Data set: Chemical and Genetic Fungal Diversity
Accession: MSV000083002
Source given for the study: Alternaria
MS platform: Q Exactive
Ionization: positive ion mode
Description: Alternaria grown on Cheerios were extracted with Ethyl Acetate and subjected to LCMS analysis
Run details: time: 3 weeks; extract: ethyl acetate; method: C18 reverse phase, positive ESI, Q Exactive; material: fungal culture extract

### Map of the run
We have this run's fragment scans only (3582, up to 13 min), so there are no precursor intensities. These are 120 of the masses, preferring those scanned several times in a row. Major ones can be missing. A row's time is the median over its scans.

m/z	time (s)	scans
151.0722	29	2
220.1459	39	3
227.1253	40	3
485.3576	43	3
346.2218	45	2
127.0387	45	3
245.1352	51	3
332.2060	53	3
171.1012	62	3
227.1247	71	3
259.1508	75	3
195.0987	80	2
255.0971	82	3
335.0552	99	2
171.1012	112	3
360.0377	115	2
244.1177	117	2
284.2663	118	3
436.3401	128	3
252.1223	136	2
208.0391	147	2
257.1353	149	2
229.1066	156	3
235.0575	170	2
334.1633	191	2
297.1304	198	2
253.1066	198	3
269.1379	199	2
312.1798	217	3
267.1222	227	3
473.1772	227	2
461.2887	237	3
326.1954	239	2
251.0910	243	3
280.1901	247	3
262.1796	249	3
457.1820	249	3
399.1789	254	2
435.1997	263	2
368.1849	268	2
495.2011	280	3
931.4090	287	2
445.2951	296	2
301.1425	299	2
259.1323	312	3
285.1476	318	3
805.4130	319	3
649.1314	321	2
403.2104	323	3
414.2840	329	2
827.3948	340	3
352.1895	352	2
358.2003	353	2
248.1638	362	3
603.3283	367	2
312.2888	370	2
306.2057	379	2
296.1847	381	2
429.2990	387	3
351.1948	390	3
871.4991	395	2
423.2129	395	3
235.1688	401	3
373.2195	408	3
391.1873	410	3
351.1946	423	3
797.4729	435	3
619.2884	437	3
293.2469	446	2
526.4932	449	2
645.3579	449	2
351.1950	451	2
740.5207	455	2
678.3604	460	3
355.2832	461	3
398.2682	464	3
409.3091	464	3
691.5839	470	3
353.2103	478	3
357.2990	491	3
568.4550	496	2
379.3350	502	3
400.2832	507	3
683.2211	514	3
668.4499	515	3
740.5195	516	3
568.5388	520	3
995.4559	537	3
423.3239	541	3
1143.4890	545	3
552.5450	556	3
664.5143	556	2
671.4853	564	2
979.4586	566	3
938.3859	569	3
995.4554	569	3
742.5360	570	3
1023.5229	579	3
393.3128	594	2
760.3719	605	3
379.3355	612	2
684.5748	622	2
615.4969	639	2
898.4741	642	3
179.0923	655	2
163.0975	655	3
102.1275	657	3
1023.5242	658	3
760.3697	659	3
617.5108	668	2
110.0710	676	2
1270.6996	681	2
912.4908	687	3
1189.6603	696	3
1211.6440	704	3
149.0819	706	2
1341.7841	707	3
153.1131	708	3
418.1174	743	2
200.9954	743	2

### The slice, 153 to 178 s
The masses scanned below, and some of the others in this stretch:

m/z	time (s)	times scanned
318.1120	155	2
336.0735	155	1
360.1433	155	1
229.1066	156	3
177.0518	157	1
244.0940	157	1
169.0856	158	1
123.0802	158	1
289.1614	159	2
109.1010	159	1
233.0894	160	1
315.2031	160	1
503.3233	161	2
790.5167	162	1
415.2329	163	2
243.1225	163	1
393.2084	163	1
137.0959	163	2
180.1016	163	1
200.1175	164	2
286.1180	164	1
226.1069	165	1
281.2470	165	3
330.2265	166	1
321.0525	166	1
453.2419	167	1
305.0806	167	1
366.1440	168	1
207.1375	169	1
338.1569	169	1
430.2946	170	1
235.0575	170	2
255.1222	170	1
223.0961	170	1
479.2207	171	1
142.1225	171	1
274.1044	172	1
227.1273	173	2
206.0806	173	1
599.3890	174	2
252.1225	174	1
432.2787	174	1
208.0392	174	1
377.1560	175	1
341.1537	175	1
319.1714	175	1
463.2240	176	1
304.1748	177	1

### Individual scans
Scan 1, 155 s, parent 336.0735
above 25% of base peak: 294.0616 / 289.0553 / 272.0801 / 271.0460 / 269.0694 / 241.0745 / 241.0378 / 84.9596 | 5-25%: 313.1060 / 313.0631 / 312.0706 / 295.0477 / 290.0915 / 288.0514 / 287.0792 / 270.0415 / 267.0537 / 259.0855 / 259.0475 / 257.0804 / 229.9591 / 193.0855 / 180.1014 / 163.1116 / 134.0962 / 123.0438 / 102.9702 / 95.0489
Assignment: Fragments with one fitting formula: 134.0962 C9H12N+, 123.0438 C7H7O2+, 95.0489 C6H7O+. No formula scored well. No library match.

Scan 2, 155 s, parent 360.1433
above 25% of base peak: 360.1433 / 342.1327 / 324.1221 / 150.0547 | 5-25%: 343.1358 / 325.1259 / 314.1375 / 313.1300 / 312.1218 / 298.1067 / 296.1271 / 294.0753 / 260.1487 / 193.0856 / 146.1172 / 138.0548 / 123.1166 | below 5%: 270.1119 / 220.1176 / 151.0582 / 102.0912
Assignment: Likely formula C19H21NO6 ([M+H]+, ion C19H22NO6+).
Peak assignments:
- m/z 360.1433 C19H22NO6+ precursor
- m/z 342.1327 C19H20NO5+ loss of H2O
- m/z 324.1221 C19H18NO4+ loss of 2 H2O
- m/z 314.1375 C18H20NO4+ loss of CH2O2
- m/z 313.1300 C18H19NO4+•
- m/z 312.1218 C18H18NO4+ loss of CH4O2
- m/z 298.1067 C17H16NO4+ loss of C2H6O2
- m/z 296.1271 C18H18NO3+ loss of CH2O2 + H2O
- m/z 294.0753 C17H12NO4+
- m/z 270.1119 C16H16NO3+ loss of C3H6O3
- m/z 193.0856 C11H13O3+ loss of C8H9NO3
- m/z 150.0547 C8H8NO2+
- m/z 146.1172 C7H16NO2+
- m/z 138.0548 C7H8NO2+
- m/z 123.1166 C9H15+
- m/z 102.0912 C5H12NO+

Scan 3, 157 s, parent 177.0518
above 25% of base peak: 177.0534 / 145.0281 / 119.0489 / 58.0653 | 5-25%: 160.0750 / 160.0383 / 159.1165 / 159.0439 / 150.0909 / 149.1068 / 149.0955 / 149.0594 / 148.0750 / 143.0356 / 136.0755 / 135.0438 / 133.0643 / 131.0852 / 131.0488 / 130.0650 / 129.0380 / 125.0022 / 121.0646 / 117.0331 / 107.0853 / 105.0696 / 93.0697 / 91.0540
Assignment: Fragments with one fitting formula: 121.0646 C8H9O+, 105.0696 C8H9+, 93.0697 C7H9+, 91.0540 C7H7+, 58.0653 C3H8N+. No formula scored well. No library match.

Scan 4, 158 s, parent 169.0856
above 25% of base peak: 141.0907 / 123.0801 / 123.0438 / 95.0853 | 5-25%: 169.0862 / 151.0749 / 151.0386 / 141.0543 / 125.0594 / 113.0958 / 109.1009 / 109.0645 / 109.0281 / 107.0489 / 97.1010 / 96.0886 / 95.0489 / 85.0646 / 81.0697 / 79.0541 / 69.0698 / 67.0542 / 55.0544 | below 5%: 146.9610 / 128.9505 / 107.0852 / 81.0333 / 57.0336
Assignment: Likely formula C9H12O3 ([M+H]+, ion C9H13O3+).
Possible structures for C9H12O3 [M+H]+ (probability):
- methylhexahydrophthalic anhydride, CC12CCCCC1C(=O)OC2=O: 0.07
- 3-[(E)-but-1-enyl]-4-methyloxolane-2,5-dione, CCC=CC1C(=O)OC(=O)C1C: 0.05
- something else: 0.88
Peak assignments:
- m/z 169.0862 C9H13O3+ precursor
- m/z 151.0749 C9H11O2+ loss of H2O
- m/z 141.0907 C8H13O2+ loss of CO
- m/z 141.0543 C7H9O3+ loss of C2H4
- m/z 125.0594 C7H9O2+ loss of C2H4O
- m/z 123.0801 C8H11O+ loss of CH2O2
- m/z 123.0438 C7H7O2+ loss of C2H6O
- m/z 113.0958 C7H13O+ loss of C2O2
- m/z 109.0645 C7H9O+ loss of C2H4O2
- m/z 109.0281 C6H5O2+ loss of C3H8O
- m/z 107.0852 C8H11+ loss of CH2O3
- m/z 107.0489 C7H7O+ loss of C2H6O2
- m/z 97.1010 C7H13+ loss of C2O3
- m/z 95.0853 C7H11+ loss of C2H2O3
- m/z 95.0489 C6H7O+ loss of C3H6O2
- m/z 85.0646 C5H9O+ loss of C4H4O2
- m/z 81.0697 C6H9+ loss of C3H4O3
- m/z 81.0333 C5H5O+ loss of C4H8O2
- m/z 79.0541 C6H7+ loss of C3H6O3
- m/z 69.0698 C5H9+ loss of C4H4O3
- m/z 67.0542 C5H7+ loss of C4H6O3
- m/z 55.0544 C4H7+ loss of C5H6O3

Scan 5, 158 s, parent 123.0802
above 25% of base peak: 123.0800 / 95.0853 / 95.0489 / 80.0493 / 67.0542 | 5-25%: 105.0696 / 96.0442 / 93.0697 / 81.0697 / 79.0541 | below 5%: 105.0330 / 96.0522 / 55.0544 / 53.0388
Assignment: Ion formula C8H11O+; adduct and structure open.
Peak assignments:
- m/z 123.0800 C8H11O+ precursor
- m/z 105.0696 C8H9+ loss of H2O
- m/z 95.0853 C7H11+ loss of CO
- m/z 95.0489 C6H7O+ loss of C2H4
- m/z 93.0697 C7H9+ loss of CH2O
- m/z 81.0697 C6H9+ loss of C2H2O
- m/z 79.0541 C6H7+ loss of C2H4O
- m/z 67.0542 C5H7+ loss of C3H4O
- m/z 53.0388 C4H5+ loss of C4H6O

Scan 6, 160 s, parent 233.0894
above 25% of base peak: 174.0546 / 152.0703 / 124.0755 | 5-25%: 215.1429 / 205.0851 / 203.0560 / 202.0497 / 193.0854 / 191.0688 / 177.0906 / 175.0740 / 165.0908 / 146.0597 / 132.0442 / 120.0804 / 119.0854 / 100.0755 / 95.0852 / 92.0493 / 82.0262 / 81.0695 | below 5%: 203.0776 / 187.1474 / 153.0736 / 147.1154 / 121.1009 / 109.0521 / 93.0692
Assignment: Fragments with one fitting formula: 152.0703 C8H10NO2+, 124.0755 C7H10NO+, 120.0804 C8H10N+, 100.0755 C5H10NO+, 95.0852 C7H11+, 92.0493 C6H6N+, 81.0695 C6H9+. No formula scored well. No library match.

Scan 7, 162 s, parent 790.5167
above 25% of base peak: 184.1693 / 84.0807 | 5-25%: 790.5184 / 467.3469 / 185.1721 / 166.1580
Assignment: Fragments with one fitting formula: 166.1580 C11H20N+, 84.0807 C5H10N+. No formula scored well. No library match.

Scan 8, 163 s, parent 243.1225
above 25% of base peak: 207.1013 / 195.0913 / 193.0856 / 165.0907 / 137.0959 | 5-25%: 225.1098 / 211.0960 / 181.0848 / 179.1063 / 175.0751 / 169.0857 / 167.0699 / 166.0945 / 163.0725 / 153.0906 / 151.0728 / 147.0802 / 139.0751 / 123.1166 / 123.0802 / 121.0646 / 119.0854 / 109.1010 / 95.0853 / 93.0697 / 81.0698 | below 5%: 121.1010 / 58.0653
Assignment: Likely formula C12H18O5 ([M+H]+, ion C12H19O5+).
Possible structures for C12H18O5 [M+H]+ (probability):
- COC(=O)C1=COC(C)C2C(C)OC(O)CC12: 0.22
- COC(=O)C1=COC(O)C2(C)C1CC(O)C2C: 0.06
- something else: 0.72
Peak assignments:
- m/z 211.0960 C11H15O4+ loss of CH4O
- m/z 207.1013 C12H15O3+ loss of 2 H2O
- m/z 193.0856 C11H13O3+
- m/z 181.0848 C10H13O3+ loss of C2H6O2
- m/z 179.1063 C11H15O2+ loss of CH2O2 + H2O
- m/z 175.0751 C11H11O2+
- m/z 169.0857 C9H13O3+ loss of C3H6O2
- m/z 167.0699 C9H11O3+ loss of C3H8O2
- m/z 165.0907 C10H13O2+ loss of C2H6O3
- m/z 153.0906 C9H13O2+ loss of C3H6O3
- m/z 147.0802 C10H11O+
- m/z 139.0751 C8H11O2+ loss of C4H8O3
- m/z 137.0959 C9H13O+ loss of C3H6O4
- m/z 123.1166 C9H15+ loss of C3H4O5
- m/z 123.0802 C8H11O+ loss of C4H8O4
- m/z 121.1010 C9H13+ loss of C3H6O5
- m/z 121.0646 C8H9O+ loss of C4H10O4
- m/z 119.0854 C9H11+ loss of C3H8O5
- m/z 109.1010 C8H13+ loss of C4H6O5
- m/z 95.0853 C7H11+ loss of C5H8O5
- m/z 93.0697 C7H9+ loss of C5H10O5
- m/z 81.0698 C6H9+ loss of C6H10O5

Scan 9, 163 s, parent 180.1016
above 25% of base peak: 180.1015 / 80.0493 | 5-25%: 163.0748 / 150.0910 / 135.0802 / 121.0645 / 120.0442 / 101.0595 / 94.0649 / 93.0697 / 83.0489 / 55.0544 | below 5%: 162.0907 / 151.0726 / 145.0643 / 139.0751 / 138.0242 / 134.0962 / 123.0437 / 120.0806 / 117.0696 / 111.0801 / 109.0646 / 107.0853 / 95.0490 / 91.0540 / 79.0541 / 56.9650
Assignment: Ion formula C10H14NO2+; adduct and structure open.
Peak assignments:
- m/z 180.1015 C10H14NO2+ precursor
- m/z 163.0748 C10H11O2+ loss of NH3
- m/z 162.0907 C10H12NO+ loss of H2O
- m/z 150.0910 C9H12NO+ loss of CH2O
- m/z 145.0643 C10H9O+ loss of H2O + NH3
- m/z 139.0751 C8H11O2+ loss of C2H3N
- m/z 135.0802 C9H11O+ loss of CH3NO
- m/z 134.0962 C9H12N+ loss of CH2O2
- m/z 123.0437 C7H7O2+ loss of C3H7N
- m/z 121.0645 C8H9O+ loss of C2H5NO
- m/z 120.0806 C8H10N+ loss of C2H4O2
- m/z 120.0442 C7H6NO+ loss of C3H8O
- m/z 117.0696 C9H9+ loss of CH5NO2
- m/z 111.0801 C7H11O+ loss of C3H3NO
- m/z 109.0646 C7H9O+ loss of C3H5NO
- m/z 107.0853 C8H11+ loss of C2H3NO2
- m/z 101.0595 C5H9O2+ loss of C5H5N
- m/z 95.0490 C6H7O+ loss of C4H7NO
- m/z 94.0649 C6H8N+ loss of C4H6O2
- m/z 93.0697 C7H9+ loss of C3H5NO2
- m/z 91.0540 C7H7+ loss of C3H7NO2
- m/z 83.0489 C5H7O+ loss of C5H7NO
- m/z 80.0493 C5H6N+ loss of C5H8O2
- m/z 79.0541 C6H7+ loss of C4H7NO2
- m/z 55.0544 C4H7+ loss of C6H7NO2

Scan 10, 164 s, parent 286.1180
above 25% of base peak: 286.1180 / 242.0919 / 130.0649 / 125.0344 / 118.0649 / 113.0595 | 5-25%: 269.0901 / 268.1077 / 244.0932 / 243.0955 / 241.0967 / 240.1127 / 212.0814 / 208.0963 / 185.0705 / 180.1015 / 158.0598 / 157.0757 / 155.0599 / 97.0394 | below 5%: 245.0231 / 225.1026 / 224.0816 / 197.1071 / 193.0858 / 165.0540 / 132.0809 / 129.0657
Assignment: Likely formula C15H15N3O3 ([M+H]+, ion C15H16N3O3+).
Possible structures (probability):
- CC(O)C1NC(=O)C(=Cc2c[nH]c3ccccc23)NC1=O as [M+H]+ (in silico): 0.11
- CC(O)C1NC(=O)C2CC3(O)c4ccccc4NC3N2C1=O as [M+H-H2O]+: 0.05
- 3-(3-hydroxypropylamino)-4-(1H-indol-3-yl)pyrrole-2,5-dione, O=C1NC(=O)C(c2c[nH]c3ccccc23)=C1NCCCO as [M+H]+: 0.04
- something else: 0.80
Peak assignments:
- m/z 286.1180 C15H16N3O3+ precursor
- m/z 268.1077 C15H14N3O2+ loss of H2O
- m/z 242.0919 C13H12N3O2+ loss of C2H4O
- m/z 241.0967 C14H13N2O2+ loss of CH3NO
- m/z 240.1127 C14H14N3O+ loss of CH2O2
- m/z 225.1026 C14H13N2O+ loss of CH3NO2
- m/z 224.0816 C13H10N3O+ loss of C2H6O2
- m/z 212.0814 C12H10N3O+ loss of C3H6O2
- m/z 208.0963 C11H14NO3+ loss of C4H2N2
- m/z 197.1071 C13H13N2+ loss of C2H3NO3
- m/z 193.0858 C11H13O3+ loss of C4H3N3
- m/z 185.0705 C11H9N2O+ loss of C4H7NO2
- m/z 158.0598 C10H8NO+ loss of C5H8N2O2
- m/z 157.0757 C10H9N2+ loss of C5H7NO3
- m/z 155.0599 C10H7N2+ loss of C5H9NO3
- m/z 130.0649 C9H8N+ loss of C6H8N2O3
- m/z 129.0657 C5H9N2O2+ loss of C10H7NO
- m/z 125.0344 C5H5N2O2+ loss of C10H11NO
- m/z 118.0649 C8H8N+ loss of C7H8N2O3
- m/z 113.0595 C6H9O2+ loss of C9H7N3O
- m/z 97.0394 C4H5N2O+ loss of C11H11NO2

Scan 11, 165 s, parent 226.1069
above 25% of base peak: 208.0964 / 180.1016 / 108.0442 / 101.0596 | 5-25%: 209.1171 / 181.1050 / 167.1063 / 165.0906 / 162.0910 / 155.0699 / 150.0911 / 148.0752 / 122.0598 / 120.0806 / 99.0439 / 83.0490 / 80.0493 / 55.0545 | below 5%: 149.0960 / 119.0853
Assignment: Likely formula C11H15NO4 ([M+H]+, ion C11H16NO4+).
Possible structures for C11H15NO4 [M+H]+ (probability):
- 5-[2-formyl-5-(hydroxymethyl)pyrrol-1-yl]pentanoic acid, O=Cc1ccc(CO)n1CCCCC(=O)O (in silico): 0.11
- something else: 0.89
Peak assignments:
- m/z 208.0964 C11H14NO3+ loss of H2O
- m/z 180.1016 C10H14NO2+ loss of CH2O2
- m/z 167.1063 C10H15O2+ loss of CHNO2
- m/z 165.0906 C10H13O2+ loss of CH3NO2
- m/z 162.0910 C10H12NO+ loss of CH2O2 + H2O
- m/z 155.0699 C8H11O3+ loss of C3H5NO
- m/z 150.0911 C9H12NO+ loss of C2H4O3
- m/z 149.0960 C10H13O+ loss of CH3NO3
- m/z 148.0752 C9H10NO+ loss of C2H6O3
- m/z 122.0598 C7H8NO+ loss of C4H8O3
- m/z 120.0806 C8H10N+ loss of C3H6O4
- m/z 108.0442 C6H6NO+ loss of C5H10O3
- m/z 101.0596 C5H9O2+ loss of C6H7NO2
- m/z 99.0439 C5H7O2+ loss of C6H9NO2
- m/z 83.0490 C5H7O+ loss of C6H9NO3
- m/z 80.0493 C5H6N+ loss of C6H10O4
- m/z 55.0545 C4H7+ loss of C7H9NO4

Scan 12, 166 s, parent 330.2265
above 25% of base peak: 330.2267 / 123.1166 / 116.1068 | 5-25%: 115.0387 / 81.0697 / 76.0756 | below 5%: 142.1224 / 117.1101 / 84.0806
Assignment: Likely formula C17H31NO5 ([M+H]+, ion C17H32NO5+). Likely class: Fatty Acyls.
Possible structures for C17H31NO5 [M+H]+ (probability):
- COCCN1C(C)(C)CC(OC(=O)CCCC(=O)O)CC1(C)C (in silico): 0.09
- COCCN1C(C)(C)CC(OC(=O)CCC(=O)OC)CC1(C)C (in silico): 0.06
- something else: 0.85
Peak assignments:
- m/z 330.2267 C17H32NO5+ precursor
- m/z 142.1224 C8H16NO+ loss of C9H16O4
- m/z 123.1166 C9H15+
- m/z 116.1068 C6H14NO+
- m/z 115.0387 C5H7O3+
- m/z 84.0806 C5H10N+
- m/z 81.0697 C6H9+
- m/z 76.0756 C3H10NO+

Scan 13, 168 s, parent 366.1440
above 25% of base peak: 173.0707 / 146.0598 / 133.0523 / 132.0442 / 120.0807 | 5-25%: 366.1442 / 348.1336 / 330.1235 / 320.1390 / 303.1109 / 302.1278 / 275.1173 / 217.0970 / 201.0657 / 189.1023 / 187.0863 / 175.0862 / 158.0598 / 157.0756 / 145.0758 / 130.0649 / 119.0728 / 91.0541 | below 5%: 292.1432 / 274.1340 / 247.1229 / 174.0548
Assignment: Likely formula C20H19N3O4 ([M+H]+, ion C20H20N3O4+).
Possible structures for C20H19N3O4 [M+H]+ (probability):
- Raistrickindole A, O=C1C(Cc2ccccc2)N=C(O)C2CC3(O)c4ccccc4NC3ON12: 0.19
- 2R, 3R-dioxeto-Cyclo-(L-Trp-Phe), O=C1NC(CC23OOC2Nc2ccccc23)C(=O)NC1Cc1ccccc1: 0.09
- something else: 0.72
Peak assignments:
- m/z 366.1442 C20H20N3O4+ precursor
- m/z 348.1336 C20H18N3O3+ loss of H2O
- m/z 330.1235 C20H16N3O2+ loss of 2 H2O
- m/z 320.1390 C19H18N3O2+ loss of CH2O2
- m/z 303.1109 C19H15N2O2+ loss of CH5NO2
- m/z 302.1278 C19H16N3O+ loss of CH2O2 + H2O
- m/z 275.1173 C18H15N2O+ loss of C2H5NO3
- m/z 274.1340 C18H16N3+ loss of C2H4O4
- m/z 217.0970 C12H13N2O2+ loss of C8H7NO2
- m/z 201.0657 C11H9N2O2+ loss of C9H11NO2
- m/z 189.1023 C11H13N2O+ loss of C9H7NO3
- m/z 187.0863 C11H11N2O+ loss of C9H9NO3
- m/z 175.0862 C10H11N2O+ loss of C10H9NO3
- m/z 173.0707 C10H9N2O+ loss of C10H11NO3
- m/z 158.0598 C10H8NO+
- m/z 157.0756 C10H9N2+
- m/z 146.0598 C9H8NO+
- m/z 145.0758 C9H9N2+
- m/z 133.0523 C8H7NO+•
- m/z 132.0442 C8H6NO+
- m/z 130.0649 C9H8N+
- m/z 120.0807 C8H10N+
- m/z 119.0728 C8H9N+•
- m/z 91.0541 C7H7+

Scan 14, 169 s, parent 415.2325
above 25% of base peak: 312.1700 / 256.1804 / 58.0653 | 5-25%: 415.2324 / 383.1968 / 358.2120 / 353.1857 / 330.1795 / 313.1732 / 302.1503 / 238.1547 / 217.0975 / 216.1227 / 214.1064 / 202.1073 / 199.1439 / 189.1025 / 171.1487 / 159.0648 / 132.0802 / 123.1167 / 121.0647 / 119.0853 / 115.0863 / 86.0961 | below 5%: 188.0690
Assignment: Formula C22H30N4O4, ion [M+H]+. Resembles Tentoxin (C1(CC(C)C)NC(=O)C(C)N(C)C(=O)CNC(=O)C(=Cc2ccccc2)N(C)C1=O) but not peak for peak; possibly an isomer.
Peak assignments:
- m/z 415.2324 C22H31N4O4+ precursor
- m/z 358.2120 C20H28N3O3+ loss of C2H3NO
- m/z 330.1795 C18H24N3O3+ loss of C4H7NO
- m/z 312.1700 C18H22N3O2+ loss of C4H9NO2
- m/z 256.1804 C16H22N3+ loss of C6H9NO4
- m/z 238.1547 C12H20N3O2+ loss of C10H11NO2
- m/z 217.0975 C12H13N2O2+ loss of C10H18N2O2
- m/z 199.1439 C10H19N2O2+
- m/z 189.1025 C11H13N2O+
- m/z 171.1487 C9H19N2O+
- m/z 132.0802 C9H10N+
- m/z 115.0863 C5H11N2O+
- m/z 86.0961 C5H12N+
- m/z 58.0653 C3H8N+

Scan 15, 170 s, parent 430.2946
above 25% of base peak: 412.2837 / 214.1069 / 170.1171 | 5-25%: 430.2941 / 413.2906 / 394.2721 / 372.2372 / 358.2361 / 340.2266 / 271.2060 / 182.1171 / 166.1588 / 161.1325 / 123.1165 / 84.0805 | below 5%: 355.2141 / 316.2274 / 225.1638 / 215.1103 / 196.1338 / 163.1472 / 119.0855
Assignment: Level 3: C26H39NO4 | [M+H]+ | n1(C)c(O)c(C(=O)C2C3C(C)CC(C)CC3C=CC2C2(C)OC2C)c(O)c1C(C)CC or isomer.
Peak assignments:
- m/z 430.2941 C26H40NO4+ precursor
- m/z 412.2837 C26H38NO3+ loss of H2O
- m/z 394.2721 C26H36NO2+ loss of 2 H2O
- m/z 358.2361 C22H32NO3+ loss of C4H8O
- m/z 340.2266 C22H30NO2+ loss of C4H10O2
- m/z 316.2274 C20H30NO2+ loss of C6H10O2
- m/z 225.1638 C17H21+
- m/z 214.1069 C10H16NO4+
- m/z 182.1171 C10H16NO2+
- m/z 170.1171 C9H16NO2+
- m/z 163.1472 C12H19+
- m/z 161.1325 C12H17+
- m/z 119.0855 C9H11+

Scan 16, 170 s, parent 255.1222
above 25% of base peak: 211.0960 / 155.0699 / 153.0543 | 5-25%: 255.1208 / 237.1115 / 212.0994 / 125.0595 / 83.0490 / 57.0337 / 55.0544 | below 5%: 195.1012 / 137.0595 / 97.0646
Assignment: Likely formula C13H18O5 ([M+H]+, ion C13H19O5+).
Possible structures for C13H18O5 [M+H]+ (probability):
- Cc1c(O)cc(C(C)C(=O)C(C)C(C)O)oc1=O (in silico): 0.12
- something else: 0.88
Peak assignments:
- m/z 255.1208 C13H19O5+ precursor
- m/z 237.1115 C13H17O4+ loss of H2O
- m/z 211.0960 C11H15O4+ loss of C2H4O
- m/z 195.1012 C11H15O3+ loss of C2H4O2
- m/z 155.0699 C8H11O3+ loss of C5H8O2
- m/z 153.0543 C8H9O3+ loss of C5H10O2
- m/z 125.0595 C7H9O2+ loss of C6H10O3
- m/z 83.0490 C5H7O+ loss of C8H12O4
- m/z 57.0337 C3H5O+ loss of C10H14O4
- m/z 55.0544 C4H7+

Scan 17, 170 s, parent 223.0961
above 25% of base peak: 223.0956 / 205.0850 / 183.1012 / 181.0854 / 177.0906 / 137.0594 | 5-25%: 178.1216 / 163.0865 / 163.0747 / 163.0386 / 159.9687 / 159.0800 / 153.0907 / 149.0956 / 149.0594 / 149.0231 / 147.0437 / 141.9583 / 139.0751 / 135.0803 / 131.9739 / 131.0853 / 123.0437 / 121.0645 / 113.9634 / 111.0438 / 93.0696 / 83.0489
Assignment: Likely formula C12H14O4 ([M+H]+, ion C12H15O4+).
Peak assignments:
- m/z 223.0956 C12H15O4+ precursor
- m/z 205.0850 C12H13O3+ loss of H2O
- m/z 181.0854 C10H13O3+ loss of C2H2O
- m/z 177.0906 C11H13O2+ loss of CH2O2
- m/z 163.0747 C10H11O2+ loss of C2H4O2
- m/z 163.0386 C9H7O3+ loss of C3H8O
- m/z 159.0800 C11H11O+ loss of CH2O2 + H2O
- m/z 153.0907 C9H13O2+ loss of C3H2O2
- m/z 149.0956 C10H13O+ loss of C2H2O3
- m/z 149.0594 C9H9O2+ loss of C3H6O2
- m/z 149.0231 C8H5O3+ loss of C4H10O
- m/z 147.0437 C9H7O2+ loss of C3H8O2
- m/z 139.0751 C8H11O2+ loss of C4H4O2
- m/z 137.0594 C8H9O2+ loss of C4H6O2
- m/z 135.0803 C9H11O+ loss of C3H4O3
- m/z 131.0853 C10H11+ loss of C2H4O4
- m/z 123.0437 C7H7O2+ loss of C5H8O2
- m/z 121.0645 C8H9O+ loss of C4H6O3
- m/z 111.0438 C6H7O2+ loss of C6H8O2
- m/z 93.0696 C7H9+ loss of C5H6O4
- m/z 83.0489 C5H7O+ loss of C7H8O3

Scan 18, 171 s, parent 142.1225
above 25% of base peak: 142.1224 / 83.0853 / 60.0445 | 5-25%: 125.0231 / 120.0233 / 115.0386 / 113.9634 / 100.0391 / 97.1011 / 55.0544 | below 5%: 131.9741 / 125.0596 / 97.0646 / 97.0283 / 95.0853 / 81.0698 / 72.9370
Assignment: Likely formula C8H15NO ([M+H]+, ion C8H16NO+).
Possible structures for C8H15NO [M+H]+ (probability):
- N-Cyclohexylacetamide, CC(=O)NC1CCCCC1: 0.47
- something else: 0.53
Peak assignments:
- m/z 142.1224 C8H16NO+ precursor
- m/z 97.1011 C7H13+ loss of CH3NO
- m/z 97.0646 C6H9O+ loss of C2H7N
- m/z 83.0853 C6H11+ loss of C2H5NO
- m/z 60.0445 C2H6NO+ loss of C6H10
- m/z 55.0544 C4H7+ loss of C4H9NO

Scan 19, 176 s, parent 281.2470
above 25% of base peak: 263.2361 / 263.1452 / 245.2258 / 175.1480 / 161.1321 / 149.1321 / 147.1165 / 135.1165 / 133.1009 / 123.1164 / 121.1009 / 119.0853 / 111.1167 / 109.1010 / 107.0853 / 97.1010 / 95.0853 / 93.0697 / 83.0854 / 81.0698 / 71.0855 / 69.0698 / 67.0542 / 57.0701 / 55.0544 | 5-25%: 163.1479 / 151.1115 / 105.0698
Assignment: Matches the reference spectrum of FA 18:2: C18H32O2, ion [M+H]+.
Peak assignments:
- m/z 263.2361 C18H31O+ loss of H2O
- m/z 245.2258 C18H29+ loss of 2 H2O
- m/z 163.1479 C12H19+ loss of C6H14O2
- m/z 151.1115 C10H15O+ loss of C8H18O
- m/z 149.1321 C11H17+ loss of C7H16O2
- m/z 147.1165 C11H15+
- m/z 135.1165 C10H15+ loss of C8H18O2
- m/z 133.1009 C10H13+
- m/z 123.1164 C9H15+ loss of C9H18O2
- m/z 121.1009 C9H13+ loss of C9H20O2
- m/z 119.0853 C9H11+
- m/z 111.1167 C8H15+ loss of C10H18O2
- m/z 109.1010 C8H13+ loss of C10H20O2
- m/z 107.0853 C8H11+ loss of C10H22O2
- m/z 105.0698 C8H9+
- m/z 97.1010 C7H13+ loss of C11H20O2
- m/z 95.0853 C7H11+ loss of C11H22O2
- m/z 93.0697 C7H9+ loss of C11H24O2
- m/z 83.0854 C6H11+ loss of C12H22O2
- m/z 81.0698 C6H9+
- m/z 71.0855 C5H11+
- m/z 69.0698 C5H9+
- m/z 67.0542 C5H7+
- m/z 57.0701 C4H9+

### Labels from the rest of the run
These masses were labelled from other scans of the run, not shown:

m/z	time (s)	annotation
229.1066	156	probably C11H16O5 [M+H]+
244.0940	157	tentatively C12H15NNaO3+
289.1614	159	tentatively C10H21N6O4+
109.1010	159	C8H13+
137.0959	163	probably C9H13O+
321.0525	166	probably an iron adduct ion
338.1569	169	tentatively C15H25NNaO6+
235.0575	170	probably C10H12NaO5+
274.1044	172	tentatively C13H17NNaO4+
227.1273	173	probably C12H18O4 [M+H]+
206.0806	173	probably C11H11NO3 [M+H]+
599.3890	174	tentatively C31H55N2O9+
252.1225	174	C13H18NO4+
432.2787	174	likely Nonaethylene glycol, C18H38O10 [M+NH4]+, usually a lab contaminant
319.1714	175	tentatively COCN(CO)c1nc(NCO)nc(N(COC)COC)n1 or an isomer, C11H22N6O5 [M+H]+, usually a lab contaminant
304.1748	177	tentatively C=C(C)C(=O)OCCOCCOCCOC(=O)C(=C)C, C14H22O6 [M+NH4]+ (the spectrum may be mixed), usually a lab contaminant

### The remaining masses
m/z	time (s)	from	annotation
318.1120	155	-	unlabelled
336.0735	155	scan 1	unlabelled
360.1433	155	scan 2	probably C19H21NO6 [M+H]+
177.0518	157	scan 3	unlabelled
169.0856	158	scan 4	probably C9H12O3 [M+H]+
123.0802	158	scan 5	C8H11O+
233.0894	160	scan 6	unlabelled
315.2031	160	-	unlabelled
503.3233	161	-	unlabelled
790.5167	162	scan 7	unlabelled
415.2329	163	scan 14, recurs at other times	tentatively Tentoxin or an isomer, C22H30N4O4 [M+H]+ (perhaps background, or a peak's tail)
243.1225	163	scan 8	probably C12H18O5 [M+H]+
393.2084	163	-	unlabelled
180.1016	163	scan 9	C10H14NO2+
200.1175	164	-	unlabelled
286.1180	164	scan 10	probably C15H15N3O3 [M+H]+
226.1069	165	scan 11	probably C11H15NO4 [M+H]+
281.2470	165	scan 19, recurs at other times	putatively FA 18:2, C18H32O2 [M+H]+ (perhaps background, or a peak's tail)
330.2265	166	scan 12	probably C17H31NO5 [M+H]+
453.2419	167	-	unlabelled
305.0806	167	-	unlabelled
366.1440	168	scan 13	probably C20H19N3O4 [M+H]+
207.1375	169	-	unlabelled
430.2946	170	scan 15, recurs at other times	tentatively CCC(C)c1c(O)c(C(=O)C2C3C(C)CC(C)CC3C=CC2C2(C)OC2C)c(O)n1C or an isomer, C26H39NO4 [M+H]+ (perhaps background, or a peak's tail)
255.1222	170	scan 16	probably C13H18O5 [M+H]+
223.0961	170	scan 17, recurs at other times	probably C12H14O4 [M+H]+ (perhaps background, or a peak's tail)
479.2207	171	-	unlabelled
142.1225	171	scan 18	probably C8H15NO [M+H]+
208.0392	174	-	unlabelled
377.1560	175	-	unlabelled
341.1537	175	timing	probably [M+Na]+ of the molecule that gives 319.1714 (tentatively COCN(CO)c1nc(NCO)nc(N(COC)COC)n1 or an isomer), usually a lab contaminant
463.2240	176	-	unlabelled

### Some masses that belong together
- At 175 s, 2 masses probably come from one molecule, tentatively COCN(CO)c1nc(NCO)nc(N(COC)COC)n1 or an isomer (C11H22N6O5), usually a lab contaminant: 319.1714 [M+H]+ and 341.1537 [M+Na]+.